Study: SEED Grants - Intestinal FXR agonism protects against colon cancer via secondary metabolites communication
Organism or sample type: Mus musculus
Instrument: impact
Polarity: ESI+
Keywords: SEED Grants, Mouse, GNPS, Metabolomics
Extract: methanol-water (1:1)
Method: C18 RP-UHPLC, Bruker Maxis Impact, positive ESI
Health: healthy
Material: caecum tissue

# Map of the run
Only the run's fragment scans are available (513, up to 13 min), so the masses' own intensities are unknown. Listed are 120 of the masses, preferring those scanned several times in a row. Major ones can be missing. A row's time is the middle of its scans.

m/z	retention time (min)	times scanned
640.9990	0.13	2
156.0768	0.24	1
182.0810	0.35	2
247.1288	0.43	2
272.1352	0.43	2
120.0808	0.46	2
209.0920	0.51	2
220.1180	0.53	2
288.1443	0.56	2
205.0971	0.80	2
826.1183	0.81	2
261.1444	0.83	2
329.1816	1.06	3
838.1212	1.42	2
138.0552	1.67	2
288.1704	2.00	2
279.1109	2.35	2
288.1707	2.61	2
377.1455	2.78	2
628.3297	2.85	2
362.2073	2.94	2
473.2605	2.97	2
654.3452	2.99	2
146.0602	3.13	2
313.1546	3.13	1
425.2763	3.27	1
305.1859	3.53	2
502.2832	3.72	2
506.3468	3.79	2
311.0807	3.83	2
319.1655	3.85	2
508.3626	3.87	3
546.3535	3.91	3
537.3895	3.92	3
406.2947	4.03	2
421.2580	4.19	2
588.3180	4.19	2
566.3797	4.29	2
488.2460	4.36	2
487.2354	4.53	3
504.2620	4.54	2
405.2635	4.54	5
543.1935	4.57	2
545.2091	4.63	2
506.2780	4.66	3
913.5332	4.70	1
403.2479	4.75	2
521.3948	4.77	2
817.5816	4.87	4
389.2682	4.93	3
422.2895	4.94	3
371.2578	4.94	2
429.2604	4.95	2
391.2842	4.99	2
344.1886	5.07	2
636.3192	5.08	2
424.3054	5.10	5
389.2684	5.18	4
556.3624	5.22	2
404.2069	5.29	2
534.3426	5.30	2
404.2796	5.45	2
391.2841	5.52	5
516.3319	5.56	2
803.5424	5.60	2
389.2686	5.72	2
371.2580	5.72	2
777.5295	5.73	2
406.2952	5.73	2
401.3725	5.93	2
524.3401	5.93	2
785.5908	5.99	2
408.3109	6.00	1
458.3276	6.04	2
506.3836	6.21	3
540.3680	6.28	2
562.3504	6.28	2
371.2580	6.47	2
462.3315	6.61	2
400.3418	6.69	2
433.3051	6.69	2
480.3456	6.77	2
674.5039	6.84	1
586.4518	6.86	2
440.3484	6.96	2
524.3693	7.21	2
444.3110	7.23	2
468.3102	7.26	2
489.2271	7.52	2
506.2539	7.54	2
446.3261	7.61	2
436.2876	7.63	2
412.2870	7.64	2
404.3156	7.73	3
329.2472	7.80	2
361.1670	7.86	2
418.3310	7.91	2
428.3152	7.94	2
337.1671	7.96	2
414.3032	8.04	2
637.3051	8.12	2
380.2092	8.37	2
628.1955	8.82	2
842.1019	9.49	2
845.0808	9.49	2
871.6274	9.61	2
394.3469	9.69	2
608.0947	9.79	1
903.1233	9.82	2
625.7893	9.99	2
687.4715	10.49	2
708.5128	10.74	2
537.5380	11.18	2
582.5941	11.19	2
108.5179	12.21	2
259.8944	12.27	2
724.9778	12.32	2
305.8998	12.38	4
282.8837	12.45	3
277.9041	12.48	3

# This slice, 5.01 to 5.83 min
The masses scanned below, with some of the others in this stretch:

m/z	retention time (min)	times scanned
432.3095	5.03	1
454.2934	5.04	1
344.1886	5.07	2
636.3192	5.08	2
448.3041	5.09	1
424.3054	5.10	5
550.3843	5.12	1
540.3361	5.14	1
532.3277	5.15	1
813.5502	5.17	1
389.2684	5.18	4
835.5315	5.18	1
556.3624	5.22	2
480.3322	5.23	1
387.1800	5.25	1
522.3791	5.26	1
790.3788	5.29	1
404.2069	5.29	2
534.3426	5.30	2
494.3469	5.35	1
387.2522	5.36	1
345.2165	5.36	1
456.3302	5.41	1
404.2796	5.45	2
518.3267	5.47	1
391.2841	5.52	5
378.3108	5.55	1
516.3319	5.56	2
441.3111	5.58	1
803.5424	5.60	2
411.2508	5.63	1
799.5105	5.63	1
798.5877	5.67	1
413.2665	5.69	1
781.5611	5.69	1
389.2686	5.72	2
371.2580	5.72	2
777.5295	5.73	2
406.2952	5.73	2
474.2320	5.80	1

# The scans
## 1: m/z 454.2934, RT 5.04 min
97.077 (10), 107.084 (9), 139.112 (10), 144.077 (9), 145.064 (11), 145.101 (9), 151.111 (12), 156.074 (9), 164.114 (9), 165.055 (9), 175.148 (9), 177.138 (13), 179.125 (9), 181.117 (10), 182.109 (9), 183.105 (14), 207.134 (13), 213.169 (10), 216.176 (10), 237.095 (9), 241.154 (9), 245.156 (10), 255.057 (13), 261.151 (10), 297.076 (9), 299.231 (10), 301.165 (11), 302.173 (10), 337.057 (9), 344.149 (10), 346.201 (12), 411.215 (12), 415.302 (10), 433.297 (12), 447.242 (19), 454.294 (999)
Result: Ion formula probably C26H41NNaO4+. Another ion of the same compound would help confirm this.

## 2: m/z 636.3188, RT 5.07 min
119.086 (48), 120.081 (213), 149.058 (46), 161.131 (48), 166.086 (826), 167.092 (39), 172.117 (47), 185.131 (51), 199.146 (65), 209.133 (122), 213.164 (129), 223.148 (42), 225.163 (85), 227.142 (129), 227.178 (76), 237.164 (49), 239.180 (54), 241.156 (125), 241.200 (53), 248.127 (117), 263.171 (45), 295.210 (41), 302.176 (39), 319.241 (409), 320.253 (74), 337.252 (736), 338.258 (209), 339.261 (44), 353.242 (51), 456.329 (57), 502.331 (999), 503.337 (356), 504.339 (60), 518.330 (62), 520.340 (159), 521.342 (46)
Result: C33H50NO9S+; most likely C33H49NO9S as [M+H]+. No structure assigned. Likely class: Steroids and steroid derivatives.
Structure candidates for C33H49NO9S [M+H]+, most likely first: CC(CCC(=O)NC(Cc1ccccc1)C(=O)O)C1CCC2C3C(O)CC4CC(OS(=O)(=O)O)CCC4(C)C3CC(O)C12C (in silico), p=0.16; CC(CCC(=O)NC(Cc1ccccc1)C(=O)O)C1CCC2C3C(O)CC4CC(O)CCC4(C)C3CC(OS(=O)(=O)O)C12C (in silico), p=0.06; something else, p=0.78
Fragment ions: 520.340 = C30H48O7+•; 503.337 = C30H47O6+; 456.329 = C29H46NOS+; 337.252 = C24H33O+; 319.241 = C24H31+; 295.210 = C14H31O6+; 239.180 = C18H23+; 237.164 = C18H21+; 225.163 = C17H21+; 223.148 = C17H19+; 213.164 = C16H21+; 209.133 = C16H17+; 185.131 = C14H17+; 166.086 = C9H12NO2+; 120.081 = C8H10N+; 119.086 = C9H11+

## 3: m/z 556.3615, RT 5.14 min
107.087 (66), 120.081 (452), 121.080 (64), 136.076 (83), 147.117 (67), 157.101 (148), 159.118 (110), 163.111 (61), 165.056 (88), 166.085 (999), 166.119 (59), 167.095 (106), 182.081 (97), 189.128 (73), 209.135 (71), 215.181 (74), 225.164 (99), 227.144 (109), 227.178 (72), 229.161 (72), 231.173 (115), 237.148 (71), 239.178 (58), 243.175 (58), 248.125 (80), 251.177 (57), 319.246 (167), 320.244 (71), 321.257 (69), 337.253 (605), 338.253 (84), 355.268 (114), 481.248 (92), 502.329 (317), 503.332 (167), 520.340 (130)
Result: [M+H]+ of C33H49NO6: Phe-CA, CC(CCC(=O)NC(Cc1ccccc1)C(=O)O)C1CCC2C3C(O)CC4CC(O)CCC4(C)C3CC(O)C12C, or an isomer much like it. Likely class: Steroids and steroid derivatives.
Structure candidates for C33H49NO6 [M+H]+, most likely first: Phe-CA, CC(CCC(=O)NC(Cc1ccccc1)C(=O)O)C1CCC2C3C(O)CC4CC(O)CCC4(C)C3CC(O)C12C, p=0.10; Phe-gMCA, CC(CCC(=O)NC(Cc1ccccc1)C(=O)O)C1CCC2C3C(O)C(O)C4CC(O)CCC4(C)C3CCC12C (in silico), p=0.03; something else, p=0.87
Fragment ions: 502.329 = C33H44NO3+; 338.253 = C16H36NO6+; 337.253 = C24H33O+; 321.257 = C24H33+; 243.175 = C17H23O+; 237.148 = C14H21O3+; 231.173 = C16H23O+; 225.164 = C17H21+; 182.081 = C9H12NO3+; 167.095 = C9H13NO2+•; 166.085 = C9H12NO2+; 157.101 = C12H13+; 147.117 = C11H15+; 136.076 = C8H10NO+; 120.081 = C8H10N+

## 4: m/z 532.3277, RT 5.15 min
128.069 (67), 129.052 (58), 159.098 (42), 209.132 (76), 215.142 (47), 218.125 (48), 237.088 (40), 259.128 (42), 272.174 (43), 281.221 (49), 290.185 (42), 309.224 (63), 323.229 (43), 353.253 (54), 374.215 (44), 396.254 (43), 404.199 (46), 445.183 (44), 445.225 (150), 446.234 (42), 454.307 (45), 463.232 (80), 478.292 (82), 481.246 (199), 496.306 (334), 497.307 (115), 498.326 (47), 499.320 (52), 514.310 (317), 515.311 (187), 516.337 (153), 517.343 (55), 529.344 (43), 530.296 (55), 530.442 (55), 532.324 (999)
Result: Mass differences fit 2 H2O to 496.306. No confident formula. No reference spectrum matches.

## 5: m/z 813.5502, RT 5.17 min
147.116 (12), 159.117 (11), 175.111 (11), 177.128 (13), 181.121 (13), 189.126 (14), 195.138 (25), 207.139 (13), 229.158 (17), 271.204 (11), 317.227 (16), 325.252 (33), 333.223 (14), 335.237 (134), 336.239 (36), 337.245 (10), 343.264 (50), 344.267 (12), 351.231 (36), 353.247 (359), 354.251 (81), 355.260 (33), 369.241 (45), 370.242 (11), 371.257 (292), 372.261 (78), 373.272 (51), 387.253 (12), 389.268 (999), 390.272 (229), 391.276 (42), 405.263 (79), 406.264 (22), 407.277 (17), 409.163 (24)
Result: Ion formula C48H77O10+; adduct and structure open. Likely class: Steroids and steroid derivatives.
Fragment ions: 405.263 = C24H37O5+; 389.268 = C24H37O4+; 373.272 = C24H37O3+; 371.257 = C24H35O3+; 369.241 = C24H33O3+; 353.247 = C24H33O2+; 343.264 = C23H35O2+; 335.237 = C24H31O+

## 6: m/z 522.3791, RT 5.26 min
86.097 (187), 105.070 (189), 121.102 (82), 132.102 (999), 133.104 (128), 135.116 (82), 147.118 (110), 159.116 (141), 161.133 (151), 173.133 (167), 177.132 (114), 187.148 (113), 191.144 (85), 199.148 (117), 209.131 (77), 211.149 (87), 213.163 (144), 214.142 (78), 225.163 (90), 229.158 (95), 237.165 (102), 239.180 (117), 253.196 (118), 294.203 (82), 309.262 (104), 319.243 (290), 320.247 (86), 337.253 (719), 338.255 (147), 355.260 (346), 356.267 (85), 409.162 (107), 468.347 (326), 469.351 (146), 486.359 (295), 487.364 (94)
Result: C30H52NO6+; most likely C30H51NO6 as [M+H]+. No structure assigned. Likely class: Steroids and steroid derivatives.
Structure candidates for C30H51NO6 [M+H]+, most likely first: CC(C)CC(NC(=O)CCC(C)C1CCC2C3C(O)C(O)C4CC(O)CCC4(C)C3CCC12C)C(=O)O (in silico), p=0.21; something else, p=0.79
Fragment ions: 486.359 = C30H48NO4+; 468.347 = C30H46NO3+; 239.180 = C18H23+; 229.158 = C16H21O+; 225.163 = C17H21+; 213.163 = C16H21+; 211.149 = C16H19+; 199.148 = C15H19+; 191.144 = C13H19O+; 187.148 = C14H19+; 173.133 = C13H17+; 159.116 = C12H15+; 147.118 = C11H15+; 135.116 = C10H15+; 132.102 = C6H14NO2+; 105.070 = C8H9+

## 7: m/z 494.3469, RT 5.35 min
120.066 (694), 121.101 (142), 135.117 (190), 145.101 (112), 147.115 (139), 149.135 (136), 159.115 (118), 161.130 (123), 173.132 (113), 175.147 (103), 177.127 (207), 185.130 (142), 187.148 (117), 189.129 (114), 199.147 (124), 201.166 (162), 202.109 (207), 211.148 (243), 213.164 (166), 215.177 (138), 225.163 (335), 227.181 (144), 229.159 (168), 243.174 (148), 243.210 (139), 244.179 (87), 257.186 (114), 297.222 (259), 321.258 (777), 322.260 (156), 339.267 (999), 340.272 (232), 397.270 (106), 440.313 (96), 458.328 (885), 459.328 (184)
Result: C28H47NO6, seen as [M+H]+. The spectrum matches Thr-DCA, CC(O)C(NC(=O)CCC(C)C1CCC2C3CCC4CC(O)CCC4(C)C3CC(O)C12C)C(=O)O (MSI level 2). The isomer Thr-UDCA (CC(O)C(NC(=O)CCC(C)C1CCC2C3C(O)CC4CC(O)CCC4(C)C3CCC12C)C(=O)O) fits about as well.
Fragment ions: 458.328 = C28H44NO4+; 243.174 = C17H23O+; 229.159 = C16H21O+; 225.163 = C17H21+; 213.164 = C16H21+; 211.148 = C16H19+; 199.147 = C15H19+; 187.148 = C14H19+; 177.127 = C12H17O+; 173.132 = C13H17+; 145.101 = C11H13+; 135.117 = C10H15+; 121.101 = C9H13+; 120.066 = C4H10NO3+

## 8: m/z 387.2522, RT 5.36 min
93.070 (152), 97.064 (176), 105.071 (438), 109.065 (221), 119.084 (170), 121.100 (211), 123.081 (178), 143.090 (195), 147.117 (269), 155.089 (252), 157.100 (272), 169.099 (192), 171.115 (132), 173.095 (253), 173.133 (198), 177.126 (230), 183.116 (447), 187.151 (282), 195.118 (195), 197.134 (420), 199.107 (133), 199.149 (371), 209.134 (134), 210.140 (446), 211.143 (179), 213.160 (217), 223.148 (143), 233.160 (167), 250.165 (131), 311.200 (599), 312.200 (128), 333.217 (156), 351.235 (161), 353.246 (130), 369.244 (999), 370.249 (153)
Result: Ion formula C24H35O4+; adduct and structure open.

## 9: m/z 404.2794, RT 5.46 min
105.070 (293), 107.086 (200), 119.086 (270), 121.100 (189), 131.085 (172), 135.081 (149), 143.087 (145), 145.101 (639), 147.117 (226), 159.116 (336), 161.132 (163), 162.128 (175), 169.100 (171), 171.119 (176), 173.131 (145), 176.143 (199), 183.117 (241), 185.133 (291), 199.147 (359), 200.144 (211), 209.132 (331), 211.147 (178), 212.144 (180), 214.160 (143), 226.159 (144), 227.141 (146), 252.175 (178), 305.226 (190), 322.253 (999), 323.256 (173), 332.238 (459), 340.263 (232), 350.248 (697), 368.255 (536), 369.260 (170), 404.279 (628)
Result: C24H38NO4+; most likely C24H37NO4 as [M+H]+. No structure assigned. Likely class: Steroids and steroid derivatives.
Fragment ions: 404.279 = C24H38NO4+ (precursor); 350.248 = C24H32NO+; 340.263 = C23H34NO+; 332.238 = C24H30N+; 322.253 = C23H32N+; 305.226 = C23H29+; 226.159 = C16H20N+; 212.144 = C15H18N+; 211.147 = C16H19+; 209.132 = C16H17+; 200.144 = C14H18N+; 199.147 = C15H19+; 185.133 = C14H17+; 183.117 = C14H15+; 176.143 = C12H18N+; 169.100 = C13H13+; 162.128 = C11H16N+; 161.132 = C12H17+; 159.116 = C12H15+; 147.117 = C11H15+; 145.101 = C11H13+; 131.085 = C10H11+; 121.100 = C9H13+; 119.086 = C9H11+; 107.086 = C8H11+; 105.070 = C8H9+

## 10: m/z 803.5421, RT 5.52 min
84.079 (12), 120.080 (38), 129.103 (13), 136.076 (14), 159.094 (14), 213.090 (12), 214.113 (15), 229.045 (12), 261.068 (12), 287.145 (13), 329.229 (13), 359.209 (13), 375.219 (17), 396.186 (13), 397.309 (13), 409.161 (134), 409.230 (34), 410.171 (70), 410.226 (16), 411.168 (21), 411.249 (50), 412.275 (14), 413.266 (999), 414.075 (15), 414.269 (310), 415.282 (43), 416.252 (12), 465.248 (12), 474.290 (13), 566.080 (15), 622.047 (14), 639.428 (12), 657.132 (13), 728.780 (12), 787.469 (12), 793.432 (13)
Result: Ion formula C48H76NaO8+; adduct and structure open. Likely class: Steroids and steroid derivatives.
Fragment ions: 415.282 = C24H40NaO4+; 413.266 = C24H38NaO4+; 411.249 = C24H36NaO4+; 409.161 = C22H26NaO6+

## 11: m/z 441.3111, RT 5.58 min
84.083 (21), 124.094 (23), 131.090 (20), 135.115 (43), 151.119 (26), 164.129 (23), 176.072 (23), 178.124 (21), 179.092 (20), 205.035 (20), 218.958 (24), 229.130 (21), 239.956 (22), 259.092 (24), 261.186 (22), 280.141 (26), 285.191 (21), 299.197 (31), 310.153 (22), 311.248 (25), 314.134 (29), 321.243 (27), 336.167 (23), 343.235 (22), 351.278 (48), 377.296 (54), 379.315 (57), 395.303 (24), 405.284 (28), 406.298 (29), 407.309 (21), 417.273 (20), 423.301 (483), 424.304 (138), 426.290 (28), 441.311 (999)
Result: C27H41N2O3+; most likely C27H40N2O3 as [M+H]+. No structure assigned.
Fragment ions: 441.311 = C27H41N2O3+ (precursor); 423.301 = C27H39N2O2+; 377.296 = C26H37N2+; 351.278 = C24H35N2+; 321.243 = C20H33O3+; 311.248 = C21H31N2+

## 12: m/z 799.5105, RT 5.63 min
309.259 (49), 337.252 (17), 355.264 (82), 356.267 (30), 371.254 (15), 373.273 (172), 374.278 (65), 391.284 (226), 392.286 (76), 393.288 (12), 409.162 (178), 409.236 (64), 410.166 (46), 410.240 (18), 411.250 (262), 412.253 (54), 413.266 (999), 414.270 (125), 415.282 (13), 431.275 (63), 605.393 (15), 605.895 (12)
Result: Ion formula probably C48H72NaO8+.
Fragment ions: 431.275 = C24H40NaO5+; 413.266 = C24H38NaO4+; 411.250 = C24H36NaO4+; 409.162 = C22H26NaO6+; 391.284 = C24H39O4+; 373.273 = C24H37O3+; 355.264 = C24H35O2+; 309.259 = C23H33+

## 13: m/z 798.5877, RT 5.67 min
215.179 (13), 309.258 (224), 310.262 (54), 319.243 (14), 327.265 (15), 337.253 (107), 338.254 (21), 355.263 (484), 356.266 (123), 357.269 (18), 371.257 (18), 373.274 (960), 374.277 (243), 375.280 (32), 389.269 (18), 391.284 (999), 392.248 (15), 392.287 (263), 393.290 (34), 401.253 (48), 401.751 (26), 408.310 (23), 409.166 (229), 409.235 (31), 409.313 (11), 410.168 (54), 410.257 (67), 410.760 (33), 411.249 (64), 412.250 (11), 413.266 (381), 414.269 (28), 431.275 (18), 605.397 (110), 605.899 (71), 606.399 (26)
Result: Ion formula C48H80NO8+; adduct and structure open. Another ion of the same compound would help confirm this.
Fragment ions: 409.166 = C24H25O6+; 401.253 = C21H37O7+; 391.284 = C24H39O4+; 373.274 = C24H37O3+; 355.263 = C24H35O2+; 337.253 = C24H33O+; 309.258 = C23H33+

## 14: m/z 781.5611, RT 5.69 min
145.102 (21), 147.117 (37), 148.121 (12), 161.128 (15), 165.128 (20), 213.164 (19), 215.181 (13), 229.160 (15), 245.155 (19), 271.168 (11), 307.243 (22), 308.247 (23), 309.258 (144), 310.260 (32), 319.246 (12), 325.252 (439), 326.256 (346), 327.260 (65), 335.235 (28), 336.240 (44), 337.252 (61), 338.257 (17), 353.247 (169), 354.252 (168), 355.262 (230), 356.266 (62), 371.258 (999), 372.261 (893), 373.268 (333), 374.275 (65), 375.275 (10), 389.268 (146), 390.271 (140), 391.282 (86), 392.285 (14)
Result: Ion formula C48H77O8+; adduct and structure open. Likely class: Steroids and steroid derivatives.
Fragment ions: 389.268 = C24H37O4+; 371.258 = C24H35O3+; 355.262 = C24H35O2+; 353.247 = C24H33O2+; 337.252 = C24H33O+; 325.252 = C23H33O+; 309.258 = C23H33+

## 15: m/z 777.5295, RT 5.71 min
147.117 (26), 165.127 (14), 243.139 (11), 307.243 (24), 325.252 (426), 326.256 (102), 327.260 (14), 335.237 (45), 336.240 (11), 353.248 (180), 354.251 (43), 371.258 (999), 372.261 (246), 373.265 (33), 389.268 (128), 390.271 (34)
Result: Ion formula C48H73O8+; adduct and structure open. Likely class: Steroids and steroid derivatives.
Fragment ions: 389.268 = C24H37O4+; 371.258 = C24H35O3+; 353.248 = C24H33O2+; 335.237 = C24H31O+; 325.252 = C23H33O+

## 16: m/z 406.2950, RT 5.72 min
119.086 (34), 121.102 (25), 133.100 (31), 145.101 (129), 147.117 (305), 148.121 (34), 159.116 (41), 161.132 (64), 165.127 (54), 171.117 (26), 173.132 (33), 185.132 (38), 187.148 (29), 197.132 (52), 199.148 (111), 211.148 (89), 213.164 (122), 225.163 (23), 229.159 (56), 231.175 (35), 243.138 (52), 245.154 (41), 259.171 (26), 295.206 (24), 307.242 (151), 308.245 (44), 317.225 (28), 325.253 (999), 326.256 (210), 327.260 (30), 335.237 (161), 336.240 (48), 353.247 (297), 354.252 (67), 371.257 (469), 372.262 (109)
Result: C24H40NO4+; most likely C24H36O4 as [M+NH4]+. No structure assigned. Likely class: Steroids and steroid derivatives.
Structure candidates for C24H36O4 [M+NH4]+, most likely first: 3,12-Diketocholanic acid, CC(CCC(=O)O)C1CCC2C3CCC4CC(=O)CCC4(C)C3CC(=O)C12C, p=0.45; 3,7-Diketocholanic acid, CC(CCC(=O)O)C1CCC2C3C(=O)CC4CC(=O)CCC4(C)C3CCC12C, p=0.07; something else, p=0.48
Fragment ions: 371.257 = C24H35O3+; 353.247 = C24H33O2+; 335.237 = C24H31O+; 325.253 = C23H33O+; 307.242 = C23H31+; 245.154 = C16H21O2+; 229.159 = C16H21O+; 213.164 = C16H21+; 211.148 = C16H19+; 199.148 = C15H19+; 197.132 = C15H17+; 165.127 = C11H17O+; 161.132 = C12H17+; 159.116 = C12H15+; 147.117 = C11H15+; 145.101 = C11H13+

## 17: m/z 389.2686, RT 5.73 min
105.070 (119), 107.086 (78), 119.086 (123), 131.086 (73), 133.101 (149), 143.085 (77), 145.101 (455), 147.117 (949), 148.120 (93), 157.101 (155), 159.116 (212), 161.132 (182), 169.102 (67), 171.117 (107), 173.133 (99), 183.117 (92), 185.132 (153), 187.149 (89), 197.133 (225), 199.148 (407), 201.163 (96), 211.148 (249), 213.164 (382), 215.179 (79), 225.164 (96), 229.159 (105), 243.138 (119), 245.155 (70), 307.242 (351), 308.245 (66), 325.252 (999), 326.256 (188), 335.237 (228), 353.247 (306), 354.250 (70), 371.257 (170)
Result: Elutes with scan 16, and the two masses fit one molecule, C24H36O4, as [M+NH4]+ there and [M+H]+ here. [M+H]+ of C24H36O4; best candidate, uncertain: 3,12-Diketocholanic acid, CC(CCC(=O)O)C1CCC2C3CCC4CC(=O)CCC4(C)C3CC(=O)C12C. Likely class: Steroids and steroid derivatives.
Structure candidates for C24H36O4 [M+H]+, most likely first: 3,12-Diketocholanic acid, CC(CCC(=O)O)C1CCC2C3CCC4CC(=O)CCC4(C)C3CC(=O)C12C, p=0.69; 7,12-Dioxo-5beta-cholan-24-oic acid, CC(CCC(=O)O)C1CCC2C3C(=O)CC4CCCCC4(C)C3CC(=O)C12C, p=0.03; something else, p=0.28
Fragment ions: 371.257 = C24H35O3+; 353.247 = C24H33O2+; 335.237 = C24H31O+; 325.252 = C23H33O+; 307.242 = C23H31+; 243.138 = C16H19O2+; 229.159 = C16H21O+; 225.164 = C17H21+; 215.179 = C16H23+; 213.164 = C16H21+; 211.148 = C16H19+; 201.163 = C15H21+; 199.148 = C15H19+; 197.133 = C15H17+; 187.149 = C14H19+; 185.132 = C14H17+; 183.117 = C14H15+; 173.133 = C13H17+; 171.117 = C13H15+; 169.102 = C13H13+; 161.132 = C12H17+; 159.116 = C12H15+; 157.101 = C12H13+; 147.117 = C11H15+; 145.101 = C11H13+; 143.085 = C11H11+; 133.101 = C10H13+; 131.086 = C10H11+; 119.086 = C9H11+; 107.086 = C8H11+; 105.070 = C8H9+

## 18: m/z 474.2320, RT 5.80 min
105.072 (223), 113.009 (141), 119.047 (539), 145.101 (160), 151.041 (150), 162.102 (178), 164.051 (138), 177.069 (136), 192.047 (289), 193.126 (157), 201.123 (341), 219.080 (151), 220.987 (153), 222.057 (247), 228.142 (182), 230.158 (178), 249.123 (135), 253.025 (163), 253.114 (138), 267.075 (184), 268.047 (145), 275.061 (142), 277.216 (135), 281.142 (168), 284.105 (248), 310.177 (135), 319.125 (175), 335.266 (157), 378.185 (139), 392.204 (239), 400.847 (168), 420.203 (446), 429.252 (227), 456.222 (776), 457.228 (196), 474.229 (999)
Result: Mass differences fit H2O to 456.222. By mass alone: 162.102 C9H12N3+, 145.101 C11H13+. No confident formula. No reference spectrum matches.

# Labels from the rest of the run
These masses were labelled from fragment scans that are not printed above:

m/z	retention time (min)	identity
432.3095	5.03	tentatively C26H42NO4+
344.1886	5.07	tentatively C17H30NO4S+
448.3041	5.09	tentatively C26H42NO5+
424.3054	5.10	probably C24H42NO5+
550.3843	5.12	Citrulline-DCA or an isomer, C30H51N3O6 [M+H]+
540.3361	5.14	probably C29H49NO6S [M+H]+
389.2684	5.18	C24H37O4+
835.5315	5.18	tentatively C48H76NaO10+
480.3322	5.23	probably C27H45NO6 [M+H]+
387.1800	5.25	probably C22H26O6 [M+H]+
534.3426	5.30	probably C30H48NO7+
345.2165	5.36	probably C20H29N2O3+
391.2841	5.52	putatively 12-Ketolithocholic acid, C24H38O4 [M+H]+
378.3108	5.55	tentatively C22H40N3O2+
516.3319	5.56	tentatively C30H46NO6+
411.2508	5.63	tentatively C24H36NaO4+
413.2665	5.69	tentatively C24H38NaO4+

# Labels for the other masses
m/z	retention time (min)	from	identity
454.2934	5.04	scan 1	tentatively C26H41NNaO4+
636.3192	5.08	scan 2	probably C33H49NO9S [M+H]+
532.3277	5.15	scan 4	unassigned
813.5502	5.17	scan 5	C48H77O10+
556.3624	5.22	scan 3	Phe-CA or an isomer, C33H49NO6 [M+H]+
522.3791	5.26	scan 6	probably C30H51NO6 [M+H]+
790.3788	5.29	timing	probably [2M+NH4]+ of the molecule that gives 387.1800 (C22H26O6)
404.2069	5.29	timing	probably [M+NH4]+ of the molecule that gives 387.1800 (C22H26O6)
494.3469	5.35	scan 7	putatively Thr-DCA or an isomer, C28H47NO6 [M+H]+
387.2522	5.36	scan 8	probably C24H35O4+
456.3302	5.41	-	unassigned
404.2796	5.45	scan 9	probably C24H37NO4 [M+H]+
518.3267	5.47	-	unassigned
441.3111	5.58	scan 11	probably C27H40N2O3 [M+H]+
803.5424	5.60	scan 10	C48H76NaO8+
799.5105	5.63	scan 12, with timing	probably [2M+Na]+ of the molecule that gives 389.2686 (tentatively 3,12-Diketocholanic acid)
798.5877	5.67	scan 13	probably C48H80NO8+
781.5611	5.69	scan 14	C48H77O8+
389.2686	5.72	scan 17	tentatively 3,12-Diketocholanic acid, C24H36O4 [M+H]+
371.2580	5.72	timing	probably [M+H-H2O]+ of the molecule that gives 389.2686 (tentatively 3,12-Diketocholanic acid)
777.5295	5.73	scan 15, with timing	probably [2M+H]+ of the molecule that gives 389.2686 (tentatively 3,12-Diketocholanic acid)
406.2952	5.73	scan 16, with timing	probably [M+NH4]+ of the molecule that gives 389.2686 (tentatively 3,12-Diketocholanic acid)
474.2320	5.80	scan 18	unassigned

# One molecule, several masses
- At 5.25 min, 3 masses probably come from one molecule, C22H26O6: 387.1800 [M+H]+, 404.2069 [M+NH4]+ and 790.3788 [2M+NH4]+.
- At 5.72 min, 5 masses probably come from one molecule, tentatively 3,12-Diketocholanic acid (C24H36O4): 389.2686 [M+H]+, 406.2952 [M+NH4]+, 371.2580 [M+H-H2O]+, 777.5295 [2M+H]+ and 799.5105 [2M+Na]+.